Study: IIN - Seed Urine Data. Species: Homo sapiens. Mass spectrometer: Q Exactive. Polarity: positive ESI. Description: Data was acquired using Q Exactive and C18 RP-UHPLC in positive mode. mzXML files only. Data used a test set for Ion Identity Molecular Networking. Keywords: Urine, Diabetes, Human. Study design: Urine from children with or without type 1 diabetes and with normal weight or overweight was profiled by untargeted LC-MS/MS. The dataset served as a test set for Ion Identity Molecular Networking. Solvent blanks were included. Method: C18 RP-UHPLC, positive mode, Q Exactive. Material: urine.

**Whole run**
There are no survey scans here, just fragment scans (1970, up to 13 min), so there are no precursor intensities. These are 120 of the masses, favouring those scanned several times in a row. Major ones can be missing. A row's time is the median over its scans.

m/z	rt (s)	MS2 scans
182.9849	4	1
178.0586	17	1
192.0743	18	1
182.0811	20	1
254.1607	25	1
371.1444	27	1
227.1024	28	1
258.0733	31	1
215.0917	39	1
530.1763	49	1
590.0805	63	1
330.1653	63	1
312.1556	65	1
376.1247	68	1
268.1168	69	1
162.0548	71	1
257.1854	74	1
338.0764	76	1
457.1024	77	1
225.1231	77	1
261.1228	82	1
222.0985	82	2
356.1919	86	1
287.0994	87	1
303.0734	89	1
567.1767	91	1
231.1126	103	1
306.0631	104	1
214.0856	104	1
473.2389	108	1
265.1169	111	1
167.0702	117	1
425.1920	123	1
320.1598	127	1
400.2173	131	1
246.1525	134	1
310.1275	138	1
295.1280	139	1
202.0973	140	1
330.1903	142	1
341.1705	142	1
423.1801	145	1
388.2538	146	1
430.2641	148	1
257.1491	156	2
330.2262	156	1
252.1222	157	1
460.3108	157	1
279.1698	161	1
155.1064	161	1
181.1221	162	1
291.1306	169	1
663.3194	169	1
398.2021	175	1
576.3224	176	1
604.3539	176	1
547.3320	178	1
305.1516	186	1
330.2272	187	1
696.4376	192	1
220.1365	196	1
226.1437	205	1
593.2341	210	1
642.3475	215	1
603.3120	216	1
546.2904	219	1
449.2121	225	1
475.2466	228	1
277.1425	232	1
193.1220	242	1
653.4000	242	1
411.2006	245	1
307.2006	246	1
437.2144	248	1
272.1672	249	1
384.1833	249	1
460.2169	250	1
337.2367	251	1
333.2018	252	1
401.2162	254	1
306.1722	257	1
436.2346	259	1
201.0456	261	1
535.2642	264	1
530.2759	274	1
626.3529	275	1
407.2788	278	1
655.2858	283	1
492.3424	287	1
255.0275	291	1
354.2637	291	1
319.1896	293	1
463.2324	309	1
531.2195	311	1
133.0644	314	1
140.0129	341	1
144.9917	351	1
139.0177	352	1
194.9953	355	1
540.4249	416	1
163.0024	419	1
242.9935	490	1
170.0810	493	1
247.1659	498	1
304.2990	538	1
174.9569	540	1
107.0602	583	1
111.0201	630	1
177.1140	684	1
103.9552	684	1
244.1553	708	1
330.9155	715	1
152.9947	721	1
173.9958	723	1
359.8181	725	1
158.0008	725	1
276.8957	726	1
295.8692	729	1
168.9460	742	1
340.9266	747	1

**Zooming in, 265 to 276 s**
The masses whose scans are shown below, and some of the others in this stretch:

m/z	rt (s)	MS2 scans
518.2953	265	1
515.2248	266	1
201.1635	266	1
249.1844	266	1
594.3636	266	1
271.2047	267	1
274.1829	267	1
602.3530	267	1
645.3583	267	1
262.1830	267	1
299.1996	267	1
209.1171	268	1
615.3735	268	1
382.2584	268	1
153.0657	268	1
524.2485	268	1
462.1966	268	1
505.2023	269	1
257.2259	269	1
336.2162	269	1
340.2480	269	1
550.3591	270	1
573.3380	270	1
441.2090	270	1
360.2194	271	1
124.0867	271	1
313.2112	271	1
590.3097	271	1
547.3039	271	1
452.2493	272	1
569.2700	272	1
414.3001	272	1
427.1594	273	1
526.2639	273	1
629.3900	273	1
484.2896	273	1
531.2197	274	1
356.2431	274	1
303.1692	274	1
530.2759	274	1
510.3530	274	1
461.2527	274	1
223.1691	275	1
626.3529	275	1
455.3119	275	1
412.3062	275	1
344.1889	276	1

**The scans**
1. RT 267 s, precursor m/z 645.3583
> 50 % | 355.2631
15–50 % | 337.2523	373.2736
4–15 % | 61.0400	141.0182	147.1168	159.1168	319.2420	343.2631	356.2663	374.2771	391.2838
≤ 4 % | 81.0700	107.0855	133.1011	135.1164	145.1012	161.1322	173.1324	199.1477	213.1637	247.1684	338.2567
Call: By mass alone: 159.1168 C12H15+, 141.0182 C6H5O4+. Candidate ion formulas, none certain: C31H53N2O12+, score 0.18. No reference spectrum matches.

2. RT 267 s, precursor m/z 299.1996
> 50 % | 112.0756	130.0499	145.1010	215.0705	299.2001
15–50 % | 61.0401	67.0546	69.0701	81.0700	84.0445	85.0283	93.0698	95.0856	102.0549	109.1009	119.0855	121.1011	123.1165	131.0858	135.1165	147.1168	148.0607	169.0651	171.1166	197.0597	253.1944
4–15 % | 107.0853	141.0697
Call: Losses from the precursor: CH2O2 to 253.1944. By mass alone: 171.1166 C13H15+, 147.1168 C11H15+, 145.1010 C11H13+, 141.0697 C11H9+, 135.1165 C10H15+, 131.0858 C10H11+, 123.1165 C9H15+, 121.1011 C9H13+, 119.0855 C9H11+, 109.1009 C8H13+, 107.0853 C8H11+, 95.0856 C7H11+, 93.0698 C7H9+, 85.0283 C4H5O2+, 84.0445 C4H6NO+, 81.0700 C6H9+, 69.0701 C5H9+, 67.0546 C5H7+. No formula scored well. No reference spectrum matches.

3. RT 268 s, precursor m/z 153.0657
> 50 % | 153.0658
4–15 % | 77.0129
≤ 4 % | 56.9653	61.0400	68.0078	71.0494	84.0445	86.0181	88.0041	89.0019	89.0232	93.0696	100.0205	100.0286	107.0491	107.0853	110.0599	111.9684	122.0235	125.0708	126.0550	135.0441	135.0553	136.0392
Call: Likely N1-Methyl-2-pyridone-5-carboxamide, Cn1cc(C(N)=O)ccc1=O (C7H8N2O2, [M+H]+).
Assigned peaks: 71.0494 C4H7O+ (loss of C3H2N2O); 77.0129 C4HN2+ (loss of C3H8O2); 84.0445 C4H6NO+ (loss of C3H3NO); 110.0599 C6H8NO+ (loss of HNCO); 122.0235 C6H4NO2+ (loss of CH5N); 125.0708 C6H9N2O+ (loss of CO); 126.0550 C6H8NO2+ (loss of HCN); 135.0553 C7H7N2O+ (loss of H2O); 136.0392 C7H6NO2+ (loss of NH3); 153.0658 precursor
Possible structures for C7H8N2O2 [M+H]+ (probability): N1-Methyl-2-pyridone-5-carboxamide, Cn1cc(C(N)=O)ccc1=O, p=86%; other, p=14%

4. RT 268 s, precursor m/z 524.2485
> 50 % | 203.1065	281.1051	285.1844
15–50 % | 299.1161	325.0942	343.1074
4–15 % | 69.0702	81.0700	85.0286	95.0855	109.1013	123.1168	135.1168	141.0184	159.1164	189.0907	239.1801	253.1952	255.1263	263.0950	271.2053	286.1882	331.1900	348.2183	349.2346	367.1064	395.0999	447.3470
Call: Best ion formula, uncertain: C26H38NO10+.
Assigned peaks: 69.0702 C5H9+; 81.0700 C6H9+; 85.0286 C4H5O2+; 95.0855 C7H11+; 109.1013 C8H13+; 123.1168 C9H15+; 135.1168 C10H15+; 141.0184 C6H5O4+; 159.1164 C12H15+; 189.0907 C12H13O2+; 203.1065 C13H15O2+; 239.1801 C18H23+; 253.1952 C19H25+; 271.2053 C19H27O+; 281.1051 C17H15NO3+•; 285.1844 C19H25O2+; 299.1161 C17H17NO4+•; 331.1900 C20H27O4+

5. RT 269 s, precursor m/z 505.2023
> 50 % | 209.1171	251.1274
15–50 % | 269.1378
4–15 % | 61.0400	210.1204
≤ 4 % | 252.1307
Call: Candidate ion formulas, none certain: C21H33N2O12+, score 0.70. If C21H33N2O12+: fragments: 269.1378 C14H21O5+, 251.1274 C14H19O4+, 209.1171 C12H17O3+. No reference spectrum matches.

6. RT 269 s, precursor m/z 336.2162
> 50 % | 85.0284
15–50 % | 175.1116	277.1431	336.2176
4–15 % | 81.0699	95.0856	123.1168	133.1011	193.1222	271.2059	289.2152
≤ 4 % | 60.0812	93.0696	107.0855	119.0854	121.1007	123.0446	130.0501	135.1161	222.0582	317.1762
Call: Best ion formula, uncertain: C19H30NO4+.
Assigned peaks: 81.0699 C6H9+; 85.0284 C4H5O2+; 95.0856 C7H11+; 123.1168 C9H15+; 133.1011 C10H13+; 175.1116 C12H15O+; 193.1222 C12H17O2+; 277.1431 C16H21O4+ (loss of C3H9N); 336.2176 precursor

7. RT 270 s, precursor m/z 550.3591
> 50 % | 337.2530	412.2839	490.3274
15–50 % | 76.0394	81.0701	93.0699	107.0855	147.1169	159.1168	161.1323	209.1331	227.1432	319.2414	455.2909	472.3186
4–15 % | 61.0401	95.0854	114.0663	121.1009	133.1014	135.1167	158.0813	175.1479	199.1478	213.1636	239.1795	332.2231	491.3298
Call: By mass alone: 161.1323 C12H17+, 159.1168 C12H15+, 158.0813 C7H12NO3+, 147.1169 C11H15+, 135.1167 C10H15+, 133.1014 C10H13+, 121.1009 C9H13+, 114.0663 C4H8N3O+, 107.0855 C8H11+, 95.0854 C7H11+, 93.0699 C7H9+, 81.0701 C6H9+, 76.0394 C2H6NO2+. Candidate ion formulas, none certain: C28H48N5O6+, score 0.17. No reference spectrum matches.

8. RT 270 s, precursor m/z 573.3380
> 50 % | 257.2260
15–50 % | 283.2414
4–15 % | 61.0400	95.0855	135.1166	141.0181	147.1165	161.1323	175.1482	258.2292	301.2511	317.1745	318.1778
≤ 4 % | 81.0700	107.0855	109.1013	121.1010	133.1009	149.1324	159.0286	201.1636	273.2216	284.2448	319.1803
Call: By mass alone: 161.1323 C12H17+, 147.1165 C11H15+, 141.0181 C6H5O4+, 95.0855 C7H11+. Candidate ion formulas, none certain: C28H49N2O10+, score 0.47. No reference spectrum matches.

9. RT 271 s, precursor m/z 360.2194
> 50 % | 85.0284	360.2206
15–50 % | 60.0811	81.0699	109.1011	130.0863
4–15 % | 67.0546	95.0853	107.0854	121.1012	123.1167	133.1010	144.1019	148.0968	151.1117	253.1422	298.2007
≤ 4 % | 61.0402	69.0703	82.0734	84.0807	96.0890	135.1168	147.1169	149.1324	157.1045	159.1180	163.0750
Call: Best ion formula, uncertain: C18H34NO4S+.
Assigned peaks: 60.0811 C3H10N+; 67.0546 C5H7+; 81.0699 C6H9+; 85.0284 C4H5O2+; 95.0853 C7H11+; 107.0854 C8H11+; 109.1011 C8H13+; 121.1012 C9H13+; 123.1167 C9H15+; 130.0863 C6H12NO2+; 133.1010 C10H13+; 144.1019 C7H14NO2+; 148.0968 C6H14NO3+; 151.1117 C10H15O+; 298.2007 C16H28NO4+ (loss of C2H6S); 360.2206 precursor

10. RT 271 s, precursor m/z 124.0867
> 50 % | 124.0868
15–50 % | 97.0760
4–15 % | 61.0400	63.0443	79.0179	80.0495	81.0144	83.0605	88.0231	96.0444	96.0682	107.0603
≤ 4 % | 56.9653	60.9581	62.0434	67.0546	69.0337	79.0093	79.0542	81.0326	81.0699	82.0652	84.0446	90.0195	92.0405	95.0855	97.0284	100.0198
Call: Ion formula C6H10N3+; adduct and structure open.

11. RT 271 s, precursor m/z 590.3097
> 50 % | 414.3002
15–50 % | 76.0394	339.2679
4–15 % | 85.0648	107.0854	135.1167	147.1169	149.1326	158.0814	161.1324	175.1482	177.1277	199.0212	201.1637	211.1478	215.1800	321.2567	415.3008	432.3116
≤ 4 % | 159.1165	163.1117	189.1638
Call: By mass alone: 161.1324 C12H17+, 158.0814 C7H12NO3+, 149.1326 C11H17+, 147.1169 C11H15+, 135.1167 C10H15+, 107.0854 C8H11+, 76.0394 C2H6NO2+. Candidate ion formulas, none certain: C35H44NO7+, score 0.39; C27H48N3O9S+, score 0.33; C28H49NO10P+, score 0.08. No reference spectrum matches.

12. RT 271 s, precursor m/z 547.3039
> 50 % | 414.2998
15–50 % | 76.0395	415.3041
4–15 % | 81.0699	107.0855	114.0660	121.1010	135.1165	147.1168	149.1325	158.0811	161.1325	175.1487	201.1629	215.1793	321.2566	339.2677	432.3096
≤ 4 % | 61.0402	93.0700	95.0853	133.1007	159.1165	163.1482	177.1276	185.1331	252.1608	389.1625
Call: Ion formula C26H47N2O8S+; adduct and structure open.

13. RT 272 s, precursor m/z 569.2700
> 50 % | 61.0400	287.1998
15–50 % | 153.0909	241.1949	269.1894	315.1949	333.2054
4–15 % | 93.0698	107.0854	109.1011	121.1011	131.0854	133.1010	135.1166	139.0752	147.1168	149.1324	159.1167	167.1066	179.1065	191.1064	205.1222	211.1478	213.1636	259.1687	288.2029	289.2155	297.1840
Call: Best ion formula, uncertain: C27H41N2O11+. Another ion of the same compound would help confirm this.
Assigned peaks: 93.0698 C7H9+; 107.0854 C8H11+; 109.1011 C8H13+; 121.1011 C9H13+; 131.0854 C10H11+; 133.1010 C10H13+; 135.1166 C10H15+; 139.0752 C8H11O2+; 147.1168 C11H15+; 149.1324 C11H17+; 153.0909 C9H13O2+; 159.1167 C12H15+; 167.1066 C10H15O2+; 179.1065 C11H15O2+; 191.1064 C12H15O2+; 205.1222 C13H17O2+; 211.1478 C16H19+; 213.1636 C16H21+; 241.1949 C18H25+; 259.1687 C17H23O2+; 269.1894 C19H25O+; 287.1998 C19H27O2+; 289.2155 C19H29O2+; 297.1840 C20H25O2+; 315.1949 C20H27O3+; 333.2054 C20H29O4+

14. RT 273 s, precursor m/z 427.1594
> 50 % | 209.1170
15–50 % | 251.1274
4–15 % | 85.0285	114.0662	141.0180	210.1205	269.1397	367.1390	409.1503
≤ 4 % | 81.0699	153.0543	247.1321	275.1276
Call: Ion formula C20H27O10+; adduct and structure open.
Assigned peaks: 85.0285 C4H5O2+; 141.0180 C6H5O4+; 209.1170 C12H17O3+; 251.1274 C14H19O4+; 367.1390 C18H23O8+ (loss of C2H4O2); 409.1503 C20H25O9+ (loss of H2O)

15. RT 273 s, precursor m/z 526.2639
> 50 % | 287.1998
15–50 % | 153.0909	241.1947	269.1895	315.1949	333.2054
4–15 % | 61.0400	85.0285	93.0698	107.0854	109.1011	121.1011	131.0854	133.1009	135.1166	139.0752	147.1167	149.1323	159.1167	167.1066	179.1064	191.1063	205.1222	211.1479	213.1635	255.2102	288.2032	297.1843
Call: C26H40NO10+; most likely C26H36O10 as [M+NH4]+. No structure assigned.
Assigned peaks: 85.0285 C4H5O2+; 93.0698 C7H9+; 107.0854 C8H11+; 109.1011 C8H13+; 121.1011 C9H13+; 131.0854 C10H11+; 133.1009 C10H13+; 135.1166 C10H15+; 139.0752 C8H11O2+; 147.1167 C11H15+; 149.1323 C11H17+; 153.0909 C9H13O2+; 159.1167 C12H15+; 167.1066 C10H15O2+; 179.1064 C11H15O2+; 191.1063 C12H15O2+; 205.1222 C13H17O2+; 211.1479 C16H19+; 213.1635 C16H21+; 241.1947 C18H25+; 255.2102 C19H27+; 269.1895 C19H25O+; 287.1998 C19H27O2+; 297.1843 C20H25O2+; 315.1949 C20H27O3+; 333.2054 C20H29O4+

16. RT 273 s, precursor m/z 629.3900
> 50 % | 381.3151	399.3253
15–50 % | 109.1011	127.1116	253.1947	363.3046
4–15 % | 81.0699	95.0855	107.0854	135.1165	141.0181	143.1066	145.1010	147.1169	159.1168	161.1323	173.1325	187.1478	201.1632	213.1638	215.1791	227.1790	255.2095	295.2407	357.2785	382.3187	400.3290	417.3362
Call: C33H57O11+; most likely C33H56O11 as [M+H]+. No structure assigned. Class: Steroids and steroid derivatives.
Assigned peaks: 81.0699 C6H9+; 95.0855 C7H11+; 107.0854 C8H11+; 109.1011 C8H13+; 127.1116 C8H15O+; 135.1165 C10H15+; 141.0181 C6H5O4+; 143.1066 C8H15O2+; 145.1010 C11H13+; 147.1169 C11H15+; 159.1168 C12H15+; 161.1323 C12H17+; 173.1325 C13H17+; 187.1478 C14H19+; 201.1632 C15H21+; 213.1638 C16H21+; 215.1791 C16H23+; 227.1790 C17H23+; 253.1947 C19H25+; 255.2095 C19H27+; 295.2407 C22H31+; 357.2785 C24H37O2+; 399.3253 C27H43O2+; 417.3362 C27H45O3+

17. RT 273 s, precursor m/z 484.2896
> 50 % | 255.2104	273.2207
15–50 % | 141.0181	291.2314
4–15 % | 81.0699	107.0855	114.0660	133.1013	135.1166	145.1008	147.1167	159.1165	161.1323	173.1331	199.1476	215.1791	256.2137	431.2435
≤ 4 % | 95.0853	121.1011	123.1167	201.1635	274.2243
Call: Likely Androsterone glucuronide, CC12CCC3C(CCC4CC(OC5OC(C(=O)O)C(O)C(O)C5O)CCC43C)C1CCC2=O or a close isomer (C25H38O8, [M+NH4]+). Class: Steroids and steroid derivatives.
Assigned peaks: 81.0699 C6H9+; 107.0855 C8H11+; 133.1013 C10H13+; 135.1166 C10H15+; 141.0181 C6H5O4+; 145.1008 C11H13+; 147.1167 C11H15+; 159.1165 C12H15+; 161.1323 C12H17+; 173.1331 C13H17+; 199.1476 C15H19+; 215.1791 C16H23+; 255.2104 C19H27+; 273.2207 C19H29O+; 291.2314 C19H31O2+; 431.2435 C25H35O6+ (loss of 2 H2O + NH3)

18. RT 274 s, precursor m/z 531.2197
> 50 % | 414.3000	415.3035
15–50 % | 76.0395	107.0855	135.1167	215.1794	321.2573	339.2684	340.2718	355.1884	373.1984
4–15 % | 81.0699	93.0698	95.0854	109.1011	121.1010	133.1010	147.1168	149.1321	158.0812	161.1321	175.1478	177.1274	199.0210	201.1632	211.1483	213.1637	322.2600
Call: Appears at about the same time as scan 15, and together they fit one molecule, C26H36O10, as [M+NH4]+ there and [M+Na]+ here. So this ion is probably C26H36NaO10+.
Assigned peaks: 81.0699 C6H9+; 93.0698 C7H9+; 95.0854 C7H11+; 107.0855 C8H11+; 109.1011 C8H13+; 121.1010 C9H13+; 133.1010 C10H13+; 135.1167 C10H15+; 147.1168 C11H15+; 149.1321 C11H17+; 161.1321 C12H17+; 175.1478 C13H19+; 177.1274 C12H17O+; 199.0210 C6H8NaO6+; 201.1632 C15H21+; 211.1483 C16H19+; 213.1637 C16H21+; 215.1794 C16H23+; 355.1884 C20H28NaO4+; 373.1984 C20H30NaO5+

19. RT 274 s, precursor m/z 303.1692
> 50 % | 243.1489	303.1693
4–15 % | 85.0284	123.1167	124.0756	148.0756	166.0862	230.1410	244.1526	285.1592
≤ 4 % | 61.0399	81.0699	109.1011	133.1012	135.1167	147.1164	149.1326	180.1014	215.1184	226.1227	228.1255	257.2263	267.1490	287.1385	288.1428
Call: [M+H]+ of C17H22N2O3; a weak lead is CCC1=C(C)C(=O)NC1=Cc1[nH]c(C)c(CCC(=O)O)c1C or something close to it.
Assigned peaks: 85.0284 C4H5O2+; 123.1167 C9H15+; 124.0756 C7H10NO+; 148.0756 C9H10NO+; 166.0862 C9H12NO2+; 243.1489 C15H19N2O+ (loss of C2H4O2); 285.1592 C17H21N2O2+ (loss of H2O); 303.1693 precursor
Possible structures for C17H22N2O3 [M+H]+ (probability): CCC1=C(C)C(=O)NC1=Cc1[nH]c(C)c(CCC(=O)O)c1C, p=29%; CCC1=C(CC)C(=Cc2[nH]cc(CCC(=O)O)c2C)NC1=O, p=5%; CCC1=C(C)C(=O)NC1=Cc1cc(C)c(CCCC(=O)O)[nH]1, p=4%; other, p=62%

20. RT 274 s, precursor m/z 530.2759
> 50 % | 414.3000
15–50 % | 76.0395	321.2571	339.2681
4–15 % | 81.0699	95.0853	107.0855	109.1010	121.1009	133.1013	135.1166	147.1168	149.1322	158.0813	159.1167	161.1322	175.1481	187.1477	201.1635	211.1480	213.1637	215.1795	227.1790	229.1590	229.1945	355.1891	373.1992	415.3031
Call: Ion formula C26H44NO8S+; adduct and structure open.

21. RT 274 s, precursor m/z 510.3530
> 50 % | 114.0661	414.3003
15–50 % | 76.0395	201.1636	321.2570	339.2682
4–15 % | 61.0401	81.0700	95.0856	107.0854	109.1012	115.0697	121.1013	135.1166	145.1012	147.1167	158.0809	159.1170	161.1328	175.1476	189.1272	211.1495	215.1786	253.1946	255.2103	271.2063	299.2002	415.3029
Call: By mass alone: 161.1328 C12H17+, 159.1170 C12H15+, 158.0809 C7H12NO3+, 147.1167 C11H15+, 145.1012 C11H13+, 135.1166 C10H15+, 121.1013 C9H13+, 114.0661 C4H8N3O+, 109.1012 C8H13+, 107.0854 C8H11+, 95.0856 C7H11+, 81.0700 C6H9+, 76.0395 C2H6NO2+. Candidate ion formulas, none certain: C27H48N3O6+, score 0.48. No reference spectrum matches.

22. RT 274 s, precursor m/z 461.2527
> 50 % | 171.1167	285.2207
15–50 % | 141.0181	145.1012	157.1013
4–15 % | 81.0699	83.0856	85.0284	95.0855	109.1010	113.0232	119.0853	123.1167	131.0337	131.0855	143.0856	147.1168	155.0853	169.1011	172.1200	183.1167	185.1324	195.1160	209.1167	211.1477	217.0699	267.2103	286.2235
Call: Ion formula C26H37O7+; adduct and structure open.
Assigned peaks: 81.0699 C6H9+; 83.0856 C6H11+; 85.0284 C4H5O2+; 95.0855 C7H11+; 109.1010 C8H13+; 113.0232 C5H5O3+; 119.0853 C9H11+; 123.1167 C9H15+; 131.0337 C5H7O4+; 131.0855 C10H11+; 141.0181 C6H5O4+; 143.0856 C11H11+; 145.1012 C11H13+; 147.1168 C11H15+; 155.0853 C12H11+; 157.1013 C12H13+; 169.1011 C13H13+; 171.1167 C13H15+; 183.1167 C14H15+; 185.1324 C14H17+; 195.1160 C15H15+; 209.1167 C12H17O3+; 211.1477 C16H19+; 217.0699 C9H13O6+; 267.2103 C20H27+; 285.2207 C20H29O+

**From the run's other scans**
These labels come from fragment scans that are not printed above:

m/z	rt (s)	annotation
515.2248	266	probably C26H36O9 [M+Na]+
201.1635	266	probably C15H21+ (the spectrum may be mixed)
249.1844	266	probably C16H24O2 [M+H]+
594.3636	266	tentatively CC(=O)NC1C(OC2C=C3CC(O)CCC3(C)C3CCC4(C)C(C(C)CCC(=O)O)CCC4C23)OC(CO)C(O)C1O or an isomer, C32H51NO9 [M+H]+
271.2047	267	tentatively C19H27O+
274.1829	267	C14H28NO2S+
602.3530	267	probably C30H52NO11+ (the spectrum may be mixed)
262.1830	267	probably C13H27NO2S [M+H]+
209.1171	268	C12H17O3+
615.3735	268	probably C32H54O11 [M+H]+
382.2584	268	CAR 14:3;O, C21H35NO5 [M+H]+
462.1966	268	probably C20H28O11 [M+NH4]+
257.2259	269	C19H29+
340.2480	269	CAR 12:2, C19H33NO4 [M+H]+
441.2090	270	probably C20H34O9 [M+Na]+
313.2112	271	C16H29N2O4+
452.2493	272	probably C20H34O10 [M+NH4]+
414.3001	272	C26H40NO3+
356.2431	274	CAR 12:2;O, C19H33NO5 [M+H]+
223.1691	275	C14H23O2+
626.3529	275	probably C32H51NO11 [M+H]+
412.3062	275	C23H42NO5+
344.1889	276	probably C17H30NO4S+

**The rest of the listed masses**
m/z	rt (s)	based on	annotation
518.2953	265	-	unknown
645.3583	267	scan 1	unknown
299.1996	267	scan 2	unknown
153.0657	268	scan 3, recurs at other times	likely N1-Methyl-2-pyridone-5-carboxamide, C7H8N2O2 [M+H]+ (perhaps background, or a peak's tail)
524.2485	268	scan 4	tentatively C26H38NO10+
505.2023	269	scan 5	unknown
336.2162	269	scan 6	tentatively C19H30NO4+
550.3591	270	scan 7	unknown
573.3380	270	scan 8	unknown
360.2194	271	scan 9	tentatively C18H34NO4S+
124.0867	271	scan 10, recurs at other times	probably C6H10N3+ (perhaps background, or a peak's tail)
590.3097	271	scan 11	unknown
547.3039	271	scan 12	probably C26H47N2O8S+
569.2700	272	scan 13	tentatively C27H41N2O11+
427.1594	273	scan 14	C20H27O10+
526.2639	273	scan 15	probably C26H36O10 [M+NH4]+
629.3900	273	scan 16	probably C33H56O11 [M+H]+
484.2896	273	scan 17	likely Androsterone glucuronide or an isomer, C25H38O8 [M+NH4]+
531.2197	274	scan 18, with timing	probably [M+Na]+ of the molecule that gives 526.2639 (C26H36O10)
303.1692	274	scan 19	tentatively CCC1=C(C)C(=O)NC1=Cc1[nH]c(C)c(CCC(=O)O)c1C or an isomer, C17H22N2O3 [M+H]+
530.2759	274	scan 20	probably C26H44NO8S+
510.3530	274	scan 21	unknown
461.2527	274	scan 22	C26H37O7+
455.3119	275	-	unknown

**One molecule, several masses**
- At 273 s, 2 masses probably come from one molecule, C26H36O10: 526.2639 [M+NH4]+ and 531.2197 [M+Na]+.